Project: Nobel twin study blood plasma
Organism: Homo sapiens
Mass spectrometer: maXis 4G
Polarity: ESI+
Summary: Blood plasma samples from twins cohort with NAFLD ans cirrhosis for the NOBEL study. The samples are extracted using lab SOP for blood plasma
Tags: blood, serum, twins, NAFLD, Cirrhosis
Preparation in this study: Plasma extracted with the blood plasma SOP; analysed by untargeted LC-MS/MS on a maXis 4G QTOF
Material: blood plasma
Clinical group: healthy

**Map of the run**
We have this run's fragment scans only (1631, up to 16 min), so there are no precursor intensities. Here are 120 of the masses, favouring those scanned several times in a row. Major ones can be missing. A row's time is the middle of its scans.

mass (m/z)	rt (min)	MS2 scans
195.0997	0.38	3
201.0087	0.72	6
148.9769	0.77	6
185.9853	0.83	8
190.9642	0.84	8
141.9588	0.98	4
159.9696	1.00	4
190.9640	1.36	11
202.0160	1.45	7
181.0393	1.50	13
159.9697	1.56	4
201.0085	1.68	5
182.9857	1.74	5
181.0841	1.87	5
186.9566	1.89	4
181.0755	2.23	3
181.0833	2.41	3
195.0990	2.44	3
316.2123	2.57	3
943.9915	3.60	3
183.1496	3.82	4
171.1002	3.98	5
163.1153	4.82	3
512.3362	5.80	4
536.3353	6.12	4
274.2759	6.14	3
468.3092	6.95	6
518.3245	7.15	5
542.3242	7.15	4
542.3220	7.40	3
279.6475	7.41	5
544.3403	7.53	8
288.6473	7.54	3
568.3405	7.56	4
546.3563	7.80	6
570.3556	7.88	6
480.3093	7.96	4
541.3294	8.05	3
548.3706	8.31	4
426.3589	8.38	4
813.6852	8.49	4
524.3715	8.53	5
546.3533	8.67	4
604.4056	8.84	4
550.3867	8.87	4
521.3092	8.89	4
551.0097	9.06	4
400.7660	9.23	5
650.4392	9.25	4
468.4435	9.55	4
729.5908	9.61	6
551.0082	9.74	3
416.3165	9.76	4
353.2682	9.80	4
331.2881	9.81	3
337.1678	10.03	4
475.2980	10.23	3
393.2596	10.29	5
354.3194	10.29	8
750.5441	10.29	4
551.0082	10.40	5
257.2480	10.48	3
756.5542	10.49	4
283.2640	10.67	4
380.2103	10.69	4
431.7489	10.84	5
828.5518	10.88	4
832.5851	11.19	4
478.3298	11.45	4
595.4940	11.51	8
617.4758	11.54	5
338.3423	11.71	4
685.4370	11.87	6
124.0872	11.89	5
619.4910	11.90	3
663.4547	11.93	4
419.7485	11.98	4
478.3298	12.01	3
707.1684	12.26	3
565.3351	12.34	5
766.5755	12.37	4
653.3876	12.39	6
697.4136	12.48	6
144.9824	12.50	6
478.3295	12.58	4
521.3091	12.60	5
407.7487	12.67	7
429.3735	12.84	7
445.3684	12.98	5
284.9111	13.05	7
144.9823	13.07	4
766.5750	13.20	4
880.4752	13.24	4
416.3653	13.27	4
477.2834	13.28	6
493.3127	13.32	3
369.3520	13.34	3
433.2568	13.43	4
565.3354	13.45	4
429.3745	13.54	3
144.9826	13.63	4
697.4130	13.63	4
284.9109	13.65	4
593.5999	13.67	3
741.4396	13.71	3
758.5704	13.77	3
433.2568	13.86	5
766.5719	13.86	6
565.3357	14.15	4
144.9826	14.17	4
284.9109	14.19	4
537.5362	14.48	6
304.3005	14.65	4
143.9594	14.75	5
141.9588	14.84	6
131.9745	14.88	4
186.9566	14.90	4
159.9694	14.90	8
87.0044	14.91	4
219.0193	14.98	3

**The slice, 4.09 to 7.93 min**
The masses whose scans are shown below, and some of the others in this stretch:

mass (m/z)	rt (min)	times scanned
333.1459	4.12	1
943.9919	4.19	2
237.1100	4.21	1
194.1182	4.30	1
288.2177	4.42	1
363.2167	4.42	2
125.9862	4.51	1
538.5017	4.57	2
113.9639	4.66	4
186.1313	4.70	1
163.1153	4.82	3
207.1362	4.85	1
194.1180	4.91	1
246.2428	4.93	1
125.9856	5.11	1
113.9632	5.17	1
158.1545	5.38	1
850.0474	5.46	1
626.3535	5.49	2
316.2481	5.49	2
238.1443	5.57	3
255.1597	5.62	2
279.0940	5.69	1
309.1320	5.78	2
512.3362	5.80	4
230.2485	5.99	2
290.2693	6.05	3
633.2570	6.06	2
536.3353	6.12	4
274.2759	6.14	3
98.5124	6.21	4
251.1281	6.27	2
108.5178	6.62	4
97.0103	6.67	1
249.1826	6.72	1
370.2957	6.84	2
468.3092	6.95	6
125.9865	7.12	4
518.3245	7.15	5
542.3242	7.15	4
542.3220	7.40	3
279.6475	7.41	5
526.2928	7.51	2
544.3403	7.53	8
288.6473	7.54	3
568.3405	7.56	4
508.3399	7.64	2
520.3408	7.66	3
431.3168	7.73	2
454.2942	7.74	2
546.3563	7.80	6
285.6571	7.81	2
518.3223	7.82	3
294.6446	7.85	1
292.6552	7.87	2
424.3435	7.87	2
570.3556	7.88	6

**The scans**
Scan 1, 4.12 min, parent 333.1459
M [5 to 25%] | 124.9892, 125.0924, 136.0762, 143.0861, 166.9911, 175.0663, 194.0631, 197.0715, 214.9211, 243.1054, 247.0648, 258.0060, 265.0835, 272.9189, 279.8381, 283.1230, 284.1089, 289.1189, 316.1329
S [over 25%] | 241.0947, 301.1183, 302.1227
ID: Composition C17H21N2O5+; not identified further. A better scan would help confirm this.

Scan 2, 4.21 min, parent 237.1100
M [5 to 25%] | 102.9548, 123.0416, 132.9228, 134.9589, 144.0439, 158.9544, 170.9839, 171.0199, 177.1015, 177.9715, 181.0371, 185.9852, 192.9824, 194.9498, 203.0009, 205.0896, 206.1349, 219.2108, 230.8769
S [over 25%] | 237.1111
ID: Tentative composition C11H18NaO4+. This ion alone may not settle the call. Much of the strong signal is not assigned to this ion.

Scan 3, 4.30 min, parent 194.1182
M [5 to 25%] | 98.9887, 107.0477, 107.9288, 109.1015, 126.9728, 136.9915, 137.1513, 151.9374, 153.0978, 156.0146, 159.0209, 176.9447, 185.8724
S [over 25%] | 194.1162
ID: Tentative composition C11H16NO2+. A better scan would help confirm this.

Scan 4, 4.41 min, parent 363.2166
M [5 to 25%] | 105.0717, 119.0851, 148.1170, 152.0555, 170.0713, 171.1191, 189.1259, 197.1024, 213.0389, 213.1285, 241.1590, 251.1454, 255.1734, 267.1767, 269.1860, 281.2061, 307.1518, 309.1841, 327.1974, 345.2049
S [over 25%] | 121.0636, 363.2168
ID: Composition C21H31O5+; not identified further.

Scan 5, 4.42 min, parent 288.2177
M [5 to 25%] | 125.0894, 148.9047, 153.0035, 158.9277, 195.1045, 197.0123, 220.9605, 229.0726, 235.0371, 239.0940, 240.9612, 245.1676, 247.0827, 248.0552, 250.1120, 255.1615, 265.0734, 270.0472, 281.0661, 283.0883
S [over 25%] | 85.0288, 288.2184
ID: Tentative composition C15H30NO4+. Much of the strong signal is not assigned to this ion.

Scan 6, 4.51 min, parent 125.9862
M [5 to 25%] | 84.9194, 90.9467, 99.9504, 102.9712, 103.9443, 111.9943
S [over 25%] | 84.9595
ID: Reads as calcium adduct ion (CaC3H4NO2+).

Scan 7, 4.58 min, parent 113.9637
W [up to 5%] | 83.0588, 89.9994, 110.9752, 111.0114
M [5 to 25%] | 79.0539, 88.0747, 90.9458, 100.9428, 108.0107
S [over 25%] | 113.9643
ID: Reads as inorganic or metal-containing ion. A better scan would help confirm this.

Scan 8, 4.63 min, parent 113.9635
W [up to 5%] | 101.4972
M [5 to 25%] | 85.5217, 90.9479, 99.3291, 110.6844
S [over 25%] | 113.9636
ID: Reads as iron adduct ion (FeC2H4NO+). A better scan would help confirm this.

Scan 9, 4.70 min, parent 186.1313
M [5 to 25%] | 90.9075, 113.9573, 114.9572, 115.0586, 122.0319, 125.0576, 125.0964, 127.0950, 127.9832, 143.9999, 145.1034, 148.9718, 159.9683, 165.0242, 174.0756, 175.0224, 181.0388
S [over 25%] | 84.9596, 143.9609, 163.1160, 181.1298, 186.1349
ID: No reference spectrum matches. No confident formula.

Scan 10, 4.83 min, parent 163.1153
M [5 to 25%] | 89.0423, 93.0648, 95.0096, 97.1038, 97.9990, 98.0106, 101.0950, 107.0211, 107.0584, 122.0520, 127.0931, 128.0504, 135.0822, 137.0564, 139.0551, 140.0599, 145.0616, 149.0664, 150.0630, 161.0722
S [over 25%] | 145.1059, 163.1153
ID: Tentative composition C8H19OS+. A better scan would help confirm this.

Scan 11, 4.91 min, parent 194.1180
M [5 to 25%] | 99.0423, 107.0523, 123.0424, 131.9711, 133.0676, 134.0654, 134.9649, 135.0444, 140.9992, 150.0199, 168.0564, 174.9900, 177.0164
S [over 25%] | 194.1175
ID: Tentative composition C11H16NO2+.

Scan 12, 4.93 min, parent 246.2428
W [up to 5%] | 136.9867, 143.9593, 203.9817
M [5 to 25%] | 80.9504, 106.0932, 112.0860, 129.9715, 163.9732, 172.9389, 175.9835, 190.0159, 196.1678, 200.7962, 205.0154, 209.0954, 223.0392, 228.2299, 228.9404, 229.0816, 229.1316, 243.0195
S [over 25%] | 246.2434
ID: Tentative composition C14H32NO2+.

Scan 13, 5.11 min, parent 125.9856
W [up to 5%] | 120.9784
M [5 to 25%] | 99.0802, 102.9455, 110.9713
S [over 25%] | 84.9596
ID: Reads as inorganic or metal-containing ion.

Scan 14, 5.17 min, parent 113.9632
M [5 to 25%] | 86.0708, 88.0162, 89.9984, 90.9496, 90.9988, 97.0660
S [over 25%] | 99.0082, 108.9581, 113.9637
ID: Reads as inorganic or metal-containing ion. A better scan would help confirm this.

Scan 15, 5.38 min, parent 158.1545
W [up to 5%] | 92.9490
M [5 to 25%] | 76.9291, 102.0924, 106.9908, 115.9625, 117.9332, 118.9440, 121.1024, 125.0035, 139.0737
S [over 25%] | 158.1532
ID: Tentative composition C9H20NO+. A better scan would help confirm this.

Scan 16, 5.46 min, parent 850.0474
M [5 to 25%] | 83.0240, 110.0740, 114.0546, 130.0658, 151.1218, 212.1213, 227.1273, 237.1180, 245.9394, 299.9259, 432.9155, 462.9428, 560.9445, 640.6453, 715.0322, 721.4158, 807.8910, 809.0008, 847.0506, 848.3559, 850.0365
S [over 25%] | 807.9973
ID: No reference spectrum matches. No confident formula. Neutral losses: C3H6 to 807.9973.

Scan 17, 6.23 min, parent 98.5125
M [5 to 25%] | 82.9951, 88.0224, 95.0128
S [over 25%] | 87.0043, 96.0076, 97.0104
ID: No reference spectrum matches. No confident formula.

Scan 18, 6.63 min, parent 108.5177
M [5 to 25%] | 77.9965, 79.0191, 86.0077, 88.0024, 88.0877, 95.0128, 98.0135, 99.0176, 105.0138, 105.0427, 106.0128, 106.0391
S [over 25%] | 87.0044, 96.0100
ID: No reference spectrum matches. No confident formula.

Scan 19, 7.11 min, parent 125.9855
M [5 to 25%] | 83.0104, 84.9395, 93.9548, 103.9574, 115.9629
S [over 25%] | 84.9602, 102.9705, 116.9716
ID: Reads as inorganic or metal-containing ion.

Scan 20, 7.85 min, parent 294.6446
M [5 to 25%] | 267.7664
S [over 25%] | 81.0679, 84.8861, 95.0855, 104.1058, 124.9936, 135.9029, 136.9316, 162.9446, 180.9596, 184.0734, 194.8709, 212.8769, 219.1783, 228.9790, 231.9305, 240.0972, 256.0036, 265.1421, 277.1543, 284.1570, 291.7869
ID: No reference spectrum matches. No confident formula.

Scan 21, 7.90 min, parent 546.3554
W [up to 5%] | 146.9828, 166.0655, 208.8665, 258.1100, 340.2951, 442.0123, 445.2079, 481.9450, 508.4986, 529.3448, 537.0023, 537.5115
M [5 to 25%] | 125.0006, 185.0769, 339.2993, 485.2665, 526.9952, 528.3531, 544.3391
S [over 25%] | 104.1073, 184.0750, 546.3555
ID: C28H53NO7P+; most likely C28H52NO7P as [M+H]+. No structure assigned. Class: Glycerophospholipids.
Peak formulas, by exact mass:
- 546.3555 C28H53NO7P+ (precursor)
- 258.1100 C8H21NO6P+
- 184.0750 C12H10NO+
- 125.0006 C2H6O4P+
- 104.1073 C5H14NO+

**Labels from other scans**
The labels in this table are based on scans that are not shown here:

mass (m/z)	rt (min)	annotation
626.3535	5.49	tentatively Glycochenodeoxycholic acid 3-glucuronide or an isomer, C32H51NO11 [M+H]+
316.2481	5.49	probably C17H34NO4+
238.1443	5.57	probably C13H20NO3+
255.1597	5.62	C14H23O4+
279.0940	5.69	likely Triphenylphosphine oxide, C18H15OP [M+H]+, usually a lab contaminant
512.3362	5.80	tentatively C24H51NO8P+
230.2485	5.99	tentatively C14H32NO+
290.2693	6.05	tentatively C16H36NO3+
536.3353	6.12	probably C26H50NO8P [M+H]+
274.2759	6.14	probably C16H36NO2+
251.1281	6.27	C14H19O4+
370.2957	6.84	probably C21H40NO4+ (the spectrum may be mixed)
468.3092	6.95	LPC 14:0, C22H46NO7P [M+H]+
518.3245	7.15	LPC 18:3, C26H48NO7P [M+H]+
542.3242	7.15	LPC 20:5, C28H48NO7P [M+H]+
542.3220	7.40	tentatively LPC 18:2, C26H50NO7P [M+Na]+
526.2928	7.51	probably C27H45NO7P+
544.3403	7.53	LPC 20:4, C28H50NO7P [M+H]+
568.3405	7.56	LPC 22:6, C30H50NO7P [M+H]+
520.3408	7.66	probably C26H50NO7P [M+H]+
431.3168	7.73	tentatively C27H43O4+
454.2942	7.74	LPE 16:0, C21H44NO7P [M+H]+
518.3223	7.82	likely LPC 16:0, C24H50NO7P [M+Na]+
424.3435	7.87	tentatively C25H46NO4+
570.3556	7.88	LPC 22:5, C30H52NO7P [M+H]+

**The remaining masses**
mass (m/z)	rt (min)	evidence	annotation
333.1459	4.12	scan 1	probably C17H21N2O5+
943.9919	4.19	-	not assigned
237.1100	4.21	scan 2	tentatively C11H18NaO4+ (the spectrum may be mixed)
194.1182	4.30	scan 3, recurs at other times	tentatively C11H16NO2+ (perhaps background, or a peak's tail)
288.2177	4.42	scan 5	tentatively C15H30NO4+ (the spectrum may be mixed)
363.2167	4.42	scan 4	probably C21H31O5+
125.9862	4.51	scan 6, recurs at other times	probably a calcium adduct ion (perhaps background, or a peak's tail)
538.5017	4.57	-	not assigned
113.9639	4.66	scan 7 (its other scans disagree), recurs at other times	probably an inorganic or metal-containing ion (perhaps background, or a peak's tail)
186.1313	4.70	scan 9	not assigned
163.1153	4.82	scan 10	tentatively C8H19OS+
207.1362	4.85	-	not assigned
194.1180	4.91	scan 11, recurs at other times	tentatively C11H16NO2+ (perhaps background, or a peak's tail)
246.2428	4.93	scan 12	tentatively C14H32NO2+
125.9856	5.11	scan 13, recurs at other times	probably an inorganic or metal-containing ion (perhaps background, or a peak's tail)
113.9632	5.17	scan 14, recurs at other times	probably an inorganic or metal-containing ion (perhaps background, or a peak's tail)
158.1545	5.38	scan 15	tentatively C9H20NO+
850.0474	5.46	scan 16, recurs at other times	not assigned (perhaps background, or a peak's tail)
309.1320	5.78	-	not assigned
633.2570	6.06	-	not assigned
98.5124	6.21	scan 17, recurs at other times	not assigned (perhaps background, or a peak's tail)
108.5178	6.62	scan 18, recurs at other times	not assigned (perhaps background, or a peak's tail)
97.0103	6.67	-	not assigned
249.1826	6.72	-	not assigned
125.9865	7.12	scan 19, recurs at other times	probably an inorganic or metal-containing ion (perhaps background, or a peak's tail)
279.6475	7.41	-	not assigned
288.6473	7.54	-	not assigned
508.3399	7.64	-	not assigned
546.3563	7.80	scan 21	probably C28H52NO7P [M+H]+
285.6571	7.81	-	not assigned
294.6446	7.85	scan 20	not assigned
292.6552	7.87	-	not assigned